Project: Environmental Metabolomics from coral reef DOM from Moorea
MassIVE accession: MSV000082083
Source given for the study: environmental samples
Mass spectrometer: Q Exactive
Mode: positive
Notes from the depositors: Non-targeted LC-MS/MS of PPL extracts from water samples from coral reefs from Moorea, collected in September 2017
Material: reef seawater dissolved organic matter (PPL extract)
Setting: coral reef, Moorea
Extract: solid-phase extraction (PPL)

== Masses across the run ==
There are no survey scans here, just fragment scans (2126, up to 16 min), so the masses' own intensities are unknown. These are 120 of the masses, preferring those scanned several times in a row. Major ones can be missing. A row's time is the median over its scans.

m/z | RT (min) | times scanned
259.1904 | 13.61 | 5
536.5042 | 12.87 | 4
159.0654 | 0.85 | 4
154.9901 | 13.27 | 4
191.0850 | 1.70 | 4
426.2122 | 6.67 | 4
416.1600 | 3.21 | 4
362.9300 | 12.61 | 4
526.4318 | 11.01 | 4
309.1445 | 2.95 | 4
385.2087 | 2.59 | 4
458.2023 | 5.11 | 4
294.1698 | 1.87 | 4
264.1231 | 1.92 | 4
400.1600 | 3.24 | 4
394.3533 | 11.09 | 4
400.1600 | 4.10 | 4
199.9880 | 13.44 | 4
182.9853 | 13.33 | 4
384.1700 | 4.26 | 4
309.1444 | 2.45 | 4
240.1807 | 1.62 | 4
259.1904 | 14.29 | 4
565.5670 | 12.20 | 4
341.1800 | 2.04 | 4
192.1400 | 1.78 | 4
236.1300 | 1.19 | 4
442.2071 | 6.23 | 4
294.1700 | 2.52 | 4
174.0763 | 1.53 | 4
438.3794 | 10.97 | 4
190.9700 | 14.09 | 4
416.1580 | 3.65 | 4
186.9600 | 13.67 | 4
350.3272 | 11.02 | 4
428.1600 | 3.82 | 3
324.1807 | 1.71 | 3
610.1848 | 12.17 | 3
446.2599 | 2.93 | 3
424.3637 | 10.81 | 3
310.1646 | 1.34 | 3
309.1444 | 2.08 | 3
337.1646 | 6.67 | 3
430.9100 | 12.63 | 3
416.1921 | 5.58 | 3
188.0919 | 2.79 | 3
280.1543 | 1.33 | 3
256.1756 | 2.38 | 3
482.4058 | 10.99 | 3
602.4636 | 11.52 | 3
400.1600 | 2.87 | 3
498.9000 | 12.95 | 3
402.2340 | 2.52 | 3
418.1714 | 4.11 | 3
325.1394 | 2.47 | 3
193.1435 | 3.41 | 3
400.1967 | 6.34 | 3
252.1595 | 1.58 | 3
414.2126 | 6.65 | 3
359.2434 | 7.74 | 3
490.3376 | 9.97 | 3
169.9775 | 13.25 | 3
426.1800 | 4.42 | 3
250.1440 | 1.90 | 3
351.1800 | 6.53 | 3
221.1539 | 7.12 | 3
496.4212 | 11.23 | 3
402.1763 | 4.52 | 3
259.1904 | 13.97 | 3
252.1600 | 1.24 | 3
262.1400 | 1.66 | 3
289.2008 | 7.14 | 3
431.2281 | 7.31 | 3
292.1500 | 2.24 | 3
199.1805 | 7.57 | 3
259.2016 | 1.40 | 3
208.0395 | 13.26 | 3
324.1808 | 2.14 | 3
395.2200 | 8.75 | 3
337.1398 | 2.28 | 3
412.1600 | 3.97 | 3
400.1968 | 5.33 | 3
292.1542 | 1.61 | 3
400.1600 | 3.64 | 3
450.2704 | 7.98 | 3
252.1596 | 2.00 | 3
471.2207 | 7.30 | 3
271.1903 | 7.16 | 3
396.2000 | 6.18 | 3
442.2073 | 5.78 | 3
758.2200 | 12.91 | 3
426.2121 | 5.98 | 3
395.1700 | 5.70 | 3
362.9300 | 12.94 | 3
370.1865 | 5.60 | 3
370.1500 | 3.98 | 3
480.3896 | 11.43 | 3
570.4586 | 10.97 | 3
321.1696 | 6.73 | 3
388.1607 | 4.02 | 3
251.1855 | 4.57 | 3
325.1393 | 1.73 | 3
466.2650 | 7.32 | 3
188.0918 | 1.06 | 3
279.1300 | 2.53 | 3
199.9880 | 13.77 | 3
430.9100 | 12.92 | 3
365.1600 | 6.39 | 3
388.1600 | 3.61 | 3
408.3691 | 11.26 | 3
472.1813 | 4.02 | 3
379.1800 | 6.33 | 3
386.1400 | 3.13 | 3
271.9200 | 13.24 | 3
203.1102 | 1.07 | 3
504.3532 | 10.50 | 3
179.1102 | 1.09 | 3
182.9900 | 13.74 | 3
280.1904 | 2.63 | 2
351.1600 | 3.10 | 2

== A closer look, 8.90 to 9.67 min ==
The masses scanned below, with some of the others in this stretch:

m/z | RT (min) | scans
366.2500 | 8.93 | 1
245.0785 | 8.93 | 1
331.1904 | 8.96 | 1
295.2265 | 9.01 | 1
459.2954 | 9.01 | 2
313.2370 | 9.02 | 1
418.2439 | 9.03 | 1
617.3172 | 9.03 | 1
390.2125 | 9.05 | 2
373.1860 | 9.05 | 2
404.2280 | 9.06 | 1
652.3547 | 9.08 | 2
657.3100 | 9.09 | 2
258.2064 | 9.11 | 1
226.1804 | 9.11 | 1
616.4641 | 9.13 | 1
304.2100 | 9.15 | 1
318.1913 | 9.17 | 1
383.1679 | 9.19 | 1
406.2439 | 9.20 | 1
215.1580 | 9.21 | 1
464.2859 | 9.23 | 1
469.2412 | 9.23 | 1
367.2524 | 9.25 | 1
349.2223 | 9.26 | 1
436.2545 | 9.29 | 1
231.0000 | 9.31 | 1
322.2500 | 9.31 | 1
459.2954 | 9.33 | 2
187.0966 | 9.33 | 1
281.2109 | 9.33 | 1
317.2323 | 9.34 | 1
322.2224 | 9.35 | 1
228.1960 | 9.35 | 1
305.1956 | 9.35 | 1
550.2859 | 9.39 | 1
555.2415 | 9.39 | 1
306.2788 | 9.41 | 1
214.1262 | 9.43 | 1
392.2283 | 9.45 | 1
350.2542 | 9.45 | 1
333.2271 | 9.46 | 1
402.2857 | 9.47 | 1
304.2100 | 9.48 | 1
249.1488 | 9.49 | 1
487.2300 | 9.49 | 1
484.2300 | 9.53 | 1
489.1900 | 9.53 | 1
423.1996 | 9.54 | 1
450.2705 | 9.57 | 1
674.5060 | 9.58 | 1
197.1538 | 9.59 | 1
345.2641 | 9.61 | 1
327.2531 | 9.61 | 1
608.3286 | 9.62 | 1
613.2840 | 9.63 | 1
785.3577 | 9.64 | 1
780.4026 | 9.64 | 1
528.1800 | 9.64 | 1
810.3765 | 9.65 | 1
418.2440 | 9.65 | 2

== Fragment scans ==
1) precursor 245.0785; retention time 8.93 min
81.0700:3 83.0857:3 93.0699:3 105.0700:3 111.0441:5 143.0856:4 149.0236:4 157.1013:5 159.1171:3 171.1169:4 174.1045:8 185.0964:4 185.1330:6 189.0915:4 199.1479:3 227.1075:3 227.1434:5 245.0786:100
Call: Ion formula probably C12H14NaO4+. (p = 0.85).
Peak formulas, by exact mass:
- 81.0700: C6H9+
- 83.0857: C6H11+
- 93.0699: C7H9+
- 105.0700: C8H9+
- 111.0441: C6H7O2+
- 143.0856: C11H11+
- 149.0236: C8H5O3+ loss of C4H9NaO
- 245.0786: C12H14NaO4+ (precursor)

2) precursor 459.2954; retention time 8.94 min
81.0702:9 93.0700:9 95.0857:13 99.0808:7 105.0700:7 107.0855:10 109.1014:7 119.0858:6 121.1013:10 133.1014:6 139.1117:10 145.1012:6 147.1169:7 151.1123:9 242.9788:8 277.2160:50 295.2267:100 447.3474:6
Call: Formula candidates: C24H43O8+, score 0.85. If right, neutral C24H42O8, [M+H]+. Assuming C24H43O8+: fragment formulas: 295.2267 C18H31O3+, 277.2160 C18H29O2+, 151.1123 C10H15O+, 147.1169 C11H15+, 145.1012 C11H13+, 139.1117 C9H15O+, 133.1014 C10H13+, 121.1013 C9H13+, 119.0858 C9H11+, 109.1014 C8H13+, 107.0855 C8H11+, 105.0700 C8H9+, 99.0808 C6H11O+, 95.0857 C7H11+, 93.0700 C7H9+, 81.0702 C6H9+.

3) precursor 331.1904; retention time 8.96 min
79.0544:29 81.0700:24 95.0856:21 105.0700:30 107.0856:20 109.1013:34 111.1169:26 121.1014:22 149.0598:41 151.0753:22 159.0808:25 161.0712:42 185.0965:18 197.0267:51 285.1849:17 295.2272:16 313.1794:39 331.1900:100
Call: Ion formula C20H27O4+; adduct and structure open. (p = 1.00).
Peak formulas, by exact mass:
- 79.0544: C6H7+
- 81.0700: C6H9+
- 95.0856: C7H11+
- 105.0700: C8H9+
- 107.0856: C8H11+
- 109.1013: C8H13+
- 111.1169: C8H15+
- 121.1014: C9H13+
- 149.0598: C9H9O2+
- 151.0753: C9H11O2+
- 159.0808: C11H11O+
- 185.0965: C13H13O+
- 285.1849: C19H25O2+ loss of CH2O2
- 313.1794: C20H25O3+ loss of H2O
- 331.1900: C20H27O4+ (precursor)

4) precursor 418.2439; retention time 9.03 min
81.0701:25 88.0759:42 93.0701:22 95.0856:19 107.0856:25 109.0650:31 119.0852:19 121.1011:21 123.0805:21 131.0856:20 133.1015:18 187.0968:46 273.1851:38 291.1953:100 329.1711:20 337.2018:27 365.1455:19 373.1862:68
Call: Ion formula probably C20H36NO8+. (p = 0.56).
Peak formulas, by exact mass:
- 81.0701: C6H9+
- 88.0759: C4H10NO+
- 93.0701: C7H9+
- 95.0856: C7H11+
- 107.0856: C8H11+
- 109.0650: C7H9O+
- 119.0852: C9H11+
- 121.1011: C9H13+
- 123.0805: C8H11O+
- 131.0856: C10H11+
- 133.1015: C10H13+
- 187.0968: C9H15O4+
- 273.1851: C18H25O2+
- 291.1953: C18H27O3+
- 337.2018: C19H29O5+
- 373.1862: C18H29O8+ loss of C2H7N

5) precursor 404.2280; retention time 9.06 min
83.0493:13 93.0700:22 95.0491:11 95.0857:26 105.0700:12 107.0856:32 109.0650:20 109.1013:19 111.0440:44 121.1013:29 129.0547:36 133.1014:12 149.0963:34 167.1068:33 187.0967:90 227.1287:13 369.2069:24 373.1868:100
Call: Ion formula probably C19H34NO8+. (p = 0.75).
Peak formulas, by exact mass:
- 83.0493: C5H7O+
- 93.0700: C7H9+
- 95.0491: C6H7O+
- 95.0857: C7H11+
- 105.0700: C8H9+
- 107.0856: C8H11+
- 109.0650: C7H9O+
- 109.1013: C8H13+
- 111.0440: C6H7O2+
- 121.1013: C9H13+
- 129.0547: C6H9O3+
- 133.1014: C10H13+
- 149.0963: C10H13O+
- 167.1068: C10H15O2+
- 187.0967: C9H15O4+
- 227.1287: C12H19O4+
- 373.1868: C18H29O8+ loss of CH5N

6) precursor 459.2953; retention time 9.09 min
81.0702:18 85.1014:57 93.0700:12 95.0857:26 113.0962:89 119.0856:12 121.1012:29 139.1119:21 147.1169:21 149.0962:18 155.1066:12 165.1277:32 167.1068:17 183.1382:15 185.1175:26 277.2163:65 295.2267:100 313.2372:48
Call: Ion formula probably C24H43O8+. Another ion of the same compound would help confirm this. (p = 0.61).
Peak formulas, by exact mass:
- 81.0702: C6H9+
- 85.1014: C6H13+
- 93.0700: C7H9+
- 95.0857: C7H11+
- 113.0962: C7H13O+
- 119.0856: C9H11+
- 121.1012: C9H13+
- 139.1119: C9H15O+
- 147.1169: C11H15+
- 149.0962: C10H13O+
- 155.1066: C9H15O2+
- 165.1277: C11H17O+
- 167.1068: C10H15O2+
- 183.1382: C11H19O2+
- 185.1175: C10H17O3+
- 277.2163: C18H29O2+
- 295.2267: C18H31O3+
- 313.2372: C18H33O4+

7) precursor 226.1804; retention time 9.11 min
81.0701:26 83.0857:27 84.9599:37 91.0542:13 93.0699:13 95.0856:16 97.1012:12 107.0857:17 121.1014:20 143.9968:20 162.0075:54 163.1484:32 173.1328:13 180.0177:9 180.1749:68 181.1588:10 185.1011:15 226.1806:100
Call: Ion formula probably C13H24NO2+. (p = 0.80).
Peak formulas, by exact mass:
- 81.0701: C6H9+
- 83.0857: C6H11+
- 91.0542: C7H7+
- 93.0699: C7H9+
- 95.0856: C7H11+
- 97.1012: C7H13+
- 107.0857: C8H11+
- 121.1014: C9H13+
- 163.1484: C12H19+ loss of CH5NO2
- 173.1328: C13H17+ loss of 2 H2O + NH3
- 180.1749: C12H22N+ loss of CH2O2
- 181.1588: C12H21O+ loss of CH3NO
- 226.1806: C13H24NO2+ (precursor)

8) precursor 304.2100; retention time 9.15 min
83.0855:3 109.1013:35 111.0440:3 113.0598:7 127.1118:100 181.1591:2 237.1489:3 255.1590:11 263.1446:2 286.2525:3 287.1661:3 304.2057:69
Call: Low-mass fragments fit 127.1118 C8H15O+, 113.0598 C6H9O2+, 109.1013 C8H13+.

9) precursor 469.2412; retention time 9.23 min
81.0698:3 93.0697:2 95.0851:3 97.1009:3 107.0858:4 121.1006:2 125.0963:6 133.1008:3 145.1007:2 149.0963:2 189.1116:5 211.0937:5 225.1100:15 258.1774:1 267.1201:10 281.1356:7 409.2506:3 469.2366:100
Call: Low-mass fragments fit 149.0963 C10H13O+, 133.1008 C10H13+, 125.0963 C8H13O+, 107.0858 C8H11+, 97.1009 C7H13+, 95.0851 C7H11+, 93.0697 C7H9+, 81.0698 C6H9+.

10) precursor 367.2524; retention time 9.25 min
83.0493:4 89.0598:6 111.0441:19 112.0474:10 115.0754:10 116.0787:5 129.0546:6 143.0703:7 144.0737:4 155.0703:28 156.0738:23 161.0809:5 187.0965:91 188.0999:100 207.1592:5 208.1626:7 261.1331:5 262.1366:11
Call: Likely formula C17H32O7 ([M+NH4]+, ion C17H36NO7+). What was isolated is the M+1 isotope of that ion. (p = 0.73)

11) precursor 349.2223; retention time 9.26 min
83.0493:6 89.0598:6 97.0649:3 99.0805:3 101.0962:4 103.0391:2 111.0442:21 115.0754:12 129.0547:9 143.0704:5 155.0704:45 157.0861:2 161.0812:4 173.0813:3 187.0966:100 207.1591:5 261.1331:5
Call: Likely formula C17H32O7 ([M+H]+, ion C17H33O7+). (p = 0.99).
Peak formulas, by exact mass:
- 83.0493: C5H7O+
- 89.0598: C4H9O2+
- 111.0442: C6H7O2+
- 115.0754: C6H11O2+
- 129.0547: C6H9O3+
- 143.0704: C7H11O3+
- 155.0704: C8H11O3+
- 161.0812: C7H13O4+
- 187.0966: C9H15O4+
- 207.1591: C10H23O4+
- 261.1331: C12H21O6+ loss of C5H12O

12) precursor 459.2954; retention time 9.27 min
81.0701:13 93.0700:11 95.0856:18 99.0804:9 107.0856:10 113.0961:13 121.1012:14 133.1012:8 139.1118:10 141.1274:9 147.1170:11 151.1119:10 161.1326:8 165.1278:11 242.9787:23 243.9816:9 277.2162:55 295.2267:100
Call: Ion formula probably C24H43O8+. This scan alone may not settle the call. (p = 0.77).
Peak formulas, by exact mass:
- 81.0701: C6H9+
- 93.0700: C7H9+
- 95.0856: C7H11+
- 99.0804: C6H11O+
- 107.0856: C8H11+
- 113.0961: C7H13O+
- 121.1012: C9H13+
- 133.1012: C10H13+
- 139.1118: C9H15O+
- 141.1274: C9H17O+
- 147.1170: C11H15+
- 151.1119: C10H15O+
- 161.1326: C12H17+
- 165.1278: C11H17O+
- 277.2162: C18H29O2+
- 295.2267: C18H31O3+

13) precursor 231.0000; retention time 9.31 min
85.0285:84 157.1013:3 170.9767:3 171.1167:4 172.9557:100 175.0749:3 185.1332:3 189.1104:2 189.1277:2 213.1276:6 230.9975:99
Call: Likely formula C10H8Cl2O2 ([M+H]+, ion C10H9Cl2O2+). (p = 0.78).
Chance of each structure for C10H8Cl2O2 [M+H]+:
- 1-(2,4-dichlorophenyl)butane-1,3-dione, CC(=O)CC(=O)c1ccc(Cl)cc1Cl 0.06
- 1-(2,6-dichlorophenyl)butane-1,3-dione, CC(=O)CC(=O)c1c(Cl)cccc1Cl 0.05
- something else 0.89
Peak formulas, by exact mass:
- 85.0285: C4H5O2+
- 172.9557: C7H3Cl2O+ loss of C3H6O
- 230.9975: C10H9Cl2O2+ (precursor)

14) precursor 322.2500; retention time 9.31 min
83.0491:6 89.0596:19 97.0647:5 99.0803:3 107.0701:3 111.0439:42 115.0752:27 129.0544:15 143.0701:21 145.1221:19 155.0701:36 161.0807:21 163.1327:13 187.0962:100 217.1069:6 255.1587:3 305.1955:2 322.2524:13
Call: Low-mass fragments fit 145.1221 C8H17O2+, 115.0752 C6H11O2+, 111.0439 C6H7O2+, 89.0596 C4H9O2+, 83.0491 C5H7O+.

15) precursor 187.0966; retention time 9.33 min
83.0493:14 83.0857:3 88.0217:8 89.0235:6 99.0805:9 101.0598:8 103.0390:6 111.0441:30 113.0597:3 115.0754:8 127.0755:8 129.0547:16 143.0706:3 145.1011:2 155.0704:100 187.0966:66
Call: Likely formula C9H14O4 ([M+H]+, ion C9H15O4+). (p = 0.75).
Peak formulas, by exact mass:
- 83.0493: C5H7O+
- 89.0235: C3H5O3+ loss of C6H10O
- 99.0805: C6H11O+ loss of C3H4O3
- 101.0598: C5H9O2+ loss of C4H6O2
- 103.0390: C4H7O3+ loss of C5H8O
- 111.0441: C6H7O2+ loss of C3H8O2
- 115.0754: C6H11O2+ loss of C3H4O2
- 127.0755: C7H11O2+ loss of C2H4O2
- 129.0547: C6H9O3+ loss of C3H6O
- 155.0704: C8H11O3+ loss of CH4O
- 187.0966: C9H15O4+ (precursor)

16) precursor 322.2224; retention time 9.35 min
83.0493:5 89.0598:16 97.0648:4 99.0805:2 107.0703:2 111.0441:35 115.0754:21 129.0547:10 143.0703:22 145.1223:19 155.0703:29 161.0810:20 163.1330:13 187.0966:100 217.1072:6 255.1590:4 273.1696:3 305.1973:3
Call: Ion formula C15H32NO6+; adduct and structure open. (p = 1.00).
Peak formulas, by exact mass:
- 83.0493: C5H7O+
- 89.0598: C4H9O2+
- 111.0441: C6H7O2+
- 115.0754: C6H11O2+
- 129.0547: C6H9O3+
- 143.0703: C7H11O3+
- 145.1223: C8H17O2+
- 155.0703: C8H11O3+
- 161.0810: C7H13O4+
- 163.1330: C8H19O3+

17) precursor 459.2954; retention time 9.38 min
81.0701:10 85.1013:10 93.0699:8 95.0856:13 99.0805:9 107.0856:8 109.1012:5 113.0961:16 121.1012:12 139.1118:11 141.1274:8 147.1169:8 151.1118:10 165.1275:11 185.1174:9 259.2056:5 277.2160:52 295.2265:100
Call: Ion formula probably C24H43O8+. This scan alone may not settle the call. (p = 0.79).
Peak formulas, by exact mass:
- 81.0701: C6H9+
- 85.1013: C6H13+
- 93.0699: C7H9+
- 95.0856: C7H11+
- 99.0805: C6H11O+
- 107.0856: C8H11+
- 109.1012: C8H13+
- 113.0961: C7H13O+
- 121.1012: C9H13+
- 139.1118: C9H15O+
- 141.1274: C9H17O+
- 147.1169: C11H15+
- 151.1118: C10H15O+
- 165.1275: C11H17O+
- 185.1174: C10H17O3+
- 277.2160: C18H29O2+
- 295.2265: C18H31O3+

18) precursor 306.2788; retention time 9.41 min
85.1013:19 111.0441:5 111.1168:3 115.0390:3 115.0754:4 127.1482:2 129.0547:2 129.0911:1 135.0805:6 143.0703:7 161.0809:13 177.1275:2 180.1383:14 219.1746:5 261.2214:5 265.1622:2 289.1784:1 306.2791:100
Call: Ion formula probably C20H36NO+. (p = 0.72).
Peak formulas, by exact mass:
- 85.1013: C6H13+
- 111.1168: C8H15+
- 127.1482: C9H19+
- 135.0805: C9H11O+
- 177.1275: C12H17O+
- 180.1383: C11H18NO+
- 219.1746: C15H23O+ loss of C5H13N
- 261.2214: C18H29O+ loss of C2H7N
- 306.2791: C20H36NO+ (precursor)

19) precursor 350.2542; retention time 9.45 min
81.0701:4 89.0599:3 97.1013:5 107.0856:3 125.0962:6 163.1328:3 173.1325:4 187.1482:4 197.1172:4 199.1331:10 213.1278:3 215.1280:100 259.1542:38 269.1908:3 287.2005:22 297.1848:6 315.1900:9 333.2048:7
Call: Ion formula C17H36NO6+; adduct and structure open. Some main peaks are unassigned, so the spectrum may be mixed.

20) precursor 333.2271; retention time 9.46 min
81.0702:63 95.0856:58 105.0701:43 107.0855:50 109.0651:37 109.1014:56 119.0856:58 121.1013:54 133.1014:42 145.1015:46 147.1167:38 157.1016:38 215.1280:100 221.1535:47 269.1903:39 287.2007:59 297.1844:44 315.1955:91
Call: Ion formula C17H33O6+; adduct and structure open. Another ion of the same compound would help confirm this. (p = 0.96).
Peak formulas, by exact mass:
- 81.0702: C6H9+
- 95.0856: C7H11+
- 105.0701: C8H9+
- 107.0855: C8H11+
- 109.0651: C7H9O+
- 109.1014: C8H13+
- 119.0856: C9H11+
- 121.1013: C9H13+
- 133.1014: C10H13+
- 145.1015: C11H13+
- 147.1167: C11H15+
- 157.1016: C12H13+
- 215.1280: C11H19O4+
- 221.1535: C14H21O2+

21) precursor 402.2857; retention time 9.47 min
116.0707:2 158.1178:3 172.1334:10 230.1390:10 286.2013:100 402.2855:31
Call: Tentatively butyl 3-[bis(3-butoxy-3-oxopropyl)amino]propanoate, CCCCOC(=O)CCN(CCC(=O)OCCCC)CCC(=O)OCCCC (C21H39NO6, [M+H]+). (p = 0.54).
Chance of each structure for C21H39NO6 [M+H]+:
- butyl 3-[bis(3-butoxy-3-oxopropyl)amino]propanoate, CCCCOC(=O)CCN(CCC(=O)OCCCC)CCC(=O)OCCCC 0.54
- CC(C)COC(=O)CCN(CCC(=O)OCC(C)C)CCC(=O)OCC(C)C 0.09
- something else 0.37
Peak formulas, by exact mass:
- 172.1334: C9H18NO2+
- 230.1390: C11H20NO4+
- 286.2013: C15H28NO4+
- 402.2855: C21H40NO6+ (precursor)

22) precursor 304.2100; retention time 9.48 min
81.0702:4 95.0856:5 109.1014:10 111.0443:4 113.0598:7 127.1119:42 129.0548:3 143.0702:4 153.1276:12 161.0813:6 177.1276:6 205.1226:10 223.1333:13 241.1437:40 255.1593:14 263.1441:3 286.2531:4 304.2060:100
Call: Low-mass fragments fit 143.0702 C7H11O3+, 113.0598 C6H9O2+, 109.1014 C8H13+, 95.0856 C7H11+, 81.0702 C6H9+.

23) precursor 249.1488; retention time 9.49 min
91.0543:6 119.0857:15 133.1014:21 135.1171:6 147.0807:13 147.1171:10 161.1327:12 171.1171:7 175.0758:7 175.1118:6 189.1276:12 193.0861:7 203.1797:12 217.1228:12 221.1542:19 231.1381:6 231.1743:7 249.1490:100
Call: Level 3: related to the [M+H-H2O]+ ion of Walleminone, C=C1CC(O)C(O)C(C)C(=O)CC2C1CC2(C)C, with +O -H2 (+13.9793 Da). Ion formula C15H21O3+. The link is tentative.
Peak formulas, by exact mass:
- 91.0543: C7H7+
- 119.0857: C9H11+
- 133.1014: C10H13+
- 135.1171: C10H15+
- 147.0807: C10H11O+
- 147.1171: C11H15+
- 161.1327: C12H17+ loss of C3H4O3
- 171.1171: C13H15+ loss of C2H6O3
- 175.0758: C11H11O2+ loss of C4H10O
- 175.1118: C12H15O+ loss of C3H6O2
- 189.1276: C13H17O+ loss of C2H4O2
- 193.0861: C11H13O3+ loss of C4H8
- 231.1381: C15H19O2+ loss of H2O
- 249.1490: C15H21O3+ (precursor)

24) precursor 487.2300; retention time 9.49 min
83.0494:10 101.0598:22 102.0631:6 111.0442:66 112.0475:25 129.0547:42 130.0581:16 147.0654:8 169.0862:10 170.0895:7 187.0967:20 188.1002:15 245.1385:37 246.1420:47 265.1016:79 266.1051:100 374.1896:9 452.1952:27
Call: Low-mass fragments fit 169.0862 C9H13O3+, 147.0654 C6H11O4+, 129.0547 C6H9O3+, 111.0442 C6H7O2+, 101.0598 C5H9O2+, 83.0494 C5H7O+.

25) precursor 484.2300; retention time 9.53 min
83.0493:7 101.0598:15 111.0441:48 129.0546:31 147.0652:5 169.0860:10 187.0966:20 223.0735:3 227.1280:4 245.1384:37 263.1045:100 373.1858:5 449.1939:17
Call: Formula candidates: C20H39NO10P+, score 0.18. Precursor loses H2O + NH3 to 449.1939. Low-mass fragments fit 147.0652 C6H11O4+, 129.0546 C6H9O3+, 111.0441 C6H7O2+, 101.0598 C5H9O2+, 83.0493 C5H7O+.

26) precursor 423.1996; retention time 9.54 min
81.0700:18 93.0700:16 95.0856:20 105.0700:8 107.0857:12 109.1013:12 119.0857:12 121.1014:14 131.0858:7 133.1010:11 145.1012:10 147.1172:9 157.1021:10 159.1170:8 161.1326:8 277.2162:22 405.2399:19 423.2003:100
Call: Likely formula C20H32O8 ([M+Na]+, ion C20H32NaO8+). Another ion of the same compound would help confirm this. (p = 0.92).
Peak formulas, by exact mass:
- 81.0700: C6H9+
- 93.0700: C7H9+
- 95.0856: C7H11+
- 105.0700: C8H9+
- 107.0857: C8H11+
- 109.1013: C8H13+
- 119.0857: C9H11+
- 121.1014: C9H13+
- 131.0858: C10H11+
- 133.1010: C10H13+
- 145.1012: C11H13+
- 147.1172: C11H15+
- 157.1021: C12H13+
- 159.1170: C12H15+
- 161.1326: C12H17+
- 277.2162: C18H29O2+
- 423.2003: C20H32NaO8+ (precursor)

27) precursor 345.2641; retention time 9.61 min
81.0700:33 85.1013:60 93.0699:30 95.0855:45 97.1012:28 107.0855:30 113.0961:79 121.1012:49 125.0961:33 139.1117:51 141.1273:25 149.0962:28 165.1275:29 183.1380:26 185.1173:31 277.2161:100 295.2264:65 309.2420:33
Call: Tentatively the lipid FA 18:1;O3 methyl ester (C19H36O5, [M+H]+). (p = 0.54).
Peak formulas, by exact mass:
- 81.0700: C6H9+
- 85.1013: C6H13+
- 93.0699: C7H9+
- 95.0855: C7H11+
- 97.1012: C7H13+
- 107.0855: C8H11+
- 113.0961: C7H13O+
- 121.1012: C9H13+
- 125.0961: C8H13O+
- 139.1117: C9H15O+
- 141.1273: C9H17O+
- 149.0962: C10H13O+
- 165.1275: C11H17O+
- 183.1380: C11H19O2+
- 185.1173: C10H17O3+
- 277.2161: C18H29O2+
- 295.2264: C18H31O3+
- 309.2420: C19H33O3+ loss of 2 H2O

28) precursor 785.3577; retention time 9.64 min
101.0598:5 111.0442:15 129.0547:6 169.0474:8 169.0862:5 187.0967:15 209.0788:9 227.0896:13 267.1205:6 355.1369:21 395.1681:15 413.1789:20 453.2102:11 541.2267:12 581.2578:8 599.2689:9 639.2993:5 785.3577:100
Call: Likely formula C36H58O17 ([M+Na]+, ion C36H58NaO17+). (p = 0.91).
Peak formulas, by exact mass:
- 101.0598: C5H9O2+
- 111.0442: C6H7O2+
- 129.0547: C6H9O3+
- 169.0474: C6H10NaO4+
- 169.0862: C9H13O3+
- 187.0967: C9H15O4+
- 209.0788: C9H14NaO4+
- 227.0896: C9H16NaO5+
- 267.1205: C12H20NaO5+
- 355.1369: C15H24NaO8+
- 395.1681: C18H28NaO8+
- 413.1789: C18H30NaO9+
- 453.2102: C21H34NaO9+
- 639.2993: C30H48NaO13+
- 785.3577: C36H58NaO17+ (precursor)

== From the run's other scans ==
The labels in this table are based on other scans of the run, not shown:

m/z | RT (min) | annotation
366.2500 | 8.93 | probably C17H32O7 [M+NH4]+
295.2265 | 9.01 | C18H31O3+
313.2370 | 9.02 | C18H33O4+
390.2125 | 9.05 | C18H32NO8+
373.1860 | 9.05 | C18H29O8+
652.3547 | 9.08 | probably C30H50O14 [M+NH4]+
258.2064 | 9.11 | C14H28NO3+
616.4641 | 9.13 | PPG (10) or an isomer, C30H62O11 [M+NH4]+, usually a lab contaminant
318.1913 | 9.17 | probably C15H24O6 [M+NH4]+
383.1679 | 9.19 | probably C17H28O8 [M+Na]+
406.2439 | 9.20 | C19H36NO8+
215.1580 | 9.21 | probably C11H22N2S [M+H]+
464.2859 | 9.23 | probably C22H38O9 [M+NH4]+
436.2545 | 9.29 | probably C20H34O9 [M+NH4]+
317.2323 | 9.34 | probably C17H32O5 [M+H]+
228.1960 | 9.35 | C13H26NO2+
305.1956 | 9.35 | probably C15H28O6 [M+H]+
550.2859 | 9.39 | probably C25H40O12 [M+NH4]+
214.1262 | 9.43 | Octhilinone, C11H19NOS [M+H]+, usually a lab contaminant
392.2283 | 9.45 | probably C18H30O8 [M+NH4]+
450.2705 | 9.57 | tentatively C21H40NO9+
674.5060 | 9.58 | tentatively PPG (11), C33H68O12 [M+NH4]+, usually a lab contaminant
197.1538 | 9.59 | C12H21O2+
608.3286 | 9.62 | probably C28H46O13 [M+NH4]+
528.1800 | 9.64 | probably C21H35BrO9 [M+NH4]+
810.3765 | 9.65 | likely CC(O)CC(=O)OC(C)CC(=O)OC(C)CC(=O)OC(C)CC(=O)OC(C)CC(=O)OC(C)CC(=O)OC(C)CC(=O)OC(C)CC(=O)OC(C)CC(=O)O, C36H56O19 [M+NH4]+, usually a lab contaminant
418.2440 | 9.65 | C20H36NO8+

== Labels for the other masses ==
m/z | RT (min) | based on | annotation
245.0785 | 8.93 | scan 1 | tentatively C12H14NaO4+
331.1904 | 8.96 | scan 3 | C20H27O4+
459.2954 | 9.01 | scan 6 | tentatively C24H43O8+
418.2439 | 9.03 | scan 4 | tentatively C20H36NO8+
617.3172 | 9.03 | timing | probably [M+H-H2O]+ of the molecule that gives 652.3547 (C30H50O14)
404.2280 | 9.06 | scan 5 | tentatively C19H34NO8+
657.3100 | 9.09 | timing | probably [M+Na]+ of the molecule that gives 652.3547 (C30H50O14)
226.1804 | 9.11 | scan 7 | tentatively C13H24NO2+
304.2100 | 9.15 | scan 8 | unknown
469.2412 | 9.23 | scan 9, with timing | probably [M+Na]+ of the molecule that gives 464.2859 (C22H38O9)
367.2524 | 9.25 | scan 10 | perhaps an isotope peak of C17H36NO7+
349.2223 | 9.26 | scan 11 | probably C17H32O7 [M+H]+
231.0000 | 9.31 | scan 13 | probably C10H8Cl2O2 [M+H]+
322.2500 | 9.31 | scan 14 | unknown
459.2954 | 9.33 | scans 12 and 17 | tentatively C24H43O8+
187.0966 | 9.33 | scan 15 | probably C9H14O4 [M+H]+
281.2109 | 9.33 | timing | probably [M+H-2H2O]+ of the molecule that gives 317.2323 (C17H32O5)
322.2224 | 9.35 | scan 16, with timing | probably [M+NH4]+ of the molecule that gives 305.1956 (C15H28O6)
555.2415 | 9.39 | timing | probably [M+Na]+ of the molecule that gives 550.2859 (C25H40O12)
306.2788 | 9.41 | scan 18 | tentatively C20H36NO+
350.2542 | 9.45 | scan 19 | probably C17H36NO6+ (the spectrum may be mixed)
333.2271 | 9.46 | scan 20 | probably C17H33O6+
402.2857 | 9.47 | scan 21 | tentatively butyl 3-[bis(3-butoxy-3-oxopropyl)amino]propanoate, C21H39NO6 [M+H]+, usually a lab contaminant
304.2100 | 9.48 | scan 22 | unknown
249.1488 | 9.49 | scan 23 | C15H21O3+
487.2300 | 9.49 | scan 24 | unknown
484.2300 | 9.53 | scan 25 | unknown
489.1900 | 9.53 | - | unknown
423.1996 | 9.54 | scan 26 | probably C20H32O8 [M+Na]+
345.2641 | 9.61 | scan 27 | tentatively FA 18:1;O3 methyl ester, C19H36O5 [M+H]+
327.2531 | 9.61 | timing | probably [M+H-H2O]+ of the molecule that gives 345.2641 (tentatively FA 18:1;O3 methyl ester)
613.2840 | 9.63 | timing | probably [M+Na]+ of the molecule that gives 608.3286 (C28H46O13)
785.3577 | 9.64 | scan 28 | probably C36H58O17 [M+Na]+
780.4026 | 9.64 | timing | probably [M+NH4]+ of the molecule that gives 785.3577 (C36H58O17)

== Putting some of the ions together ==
- At 9.08 min, 3 masses probably come from one molecule, C30H50O14: 652.3547 [M+NH4]+, 657.3100 [M+Na]+ and 617.3172 [M+H-H2O]+.
- At 9.23 min, 2 masses probably come from one molecule, C22H38O9: 464.2859 [M+NH4]+ and 469.2412 [M+Na]+.
- At 9.34 min, 2 masses probably come from one molecule, C17H32O5: 317.2323 [M+H]+ and 281.2109 [M+H-2H2O]+.
- At 9.35 min, 2 masses probably come from one molecule, C15H28O6: 305.1956 [M+H]+ and 322.2224 [M+NH4]+.
- At 9.39 min, 2 masses probably come from one molecule, C25H40O12: 550.2859 [M+NH4]+ and 555.2415 [M+Na]+.
- At 9.61 min, 2 masses probably come from one molecule, tentatively FA 18:1;O3 methyl ester (C19H36O5): 345.2641 [M+H]+ and 327.2531 [M+H-H2O]+.
- At 9.62 min, 2 masses probably come from one molecule, C28H46O13: 608.3286 [M+NH4]+ and 613.2840 [M+Na]+.
- At 9.64 min, 2 masses probably come from one molecule, C36H58O17: 785.3577 [M+Na]+ and 780.4026 [M+NH4]+.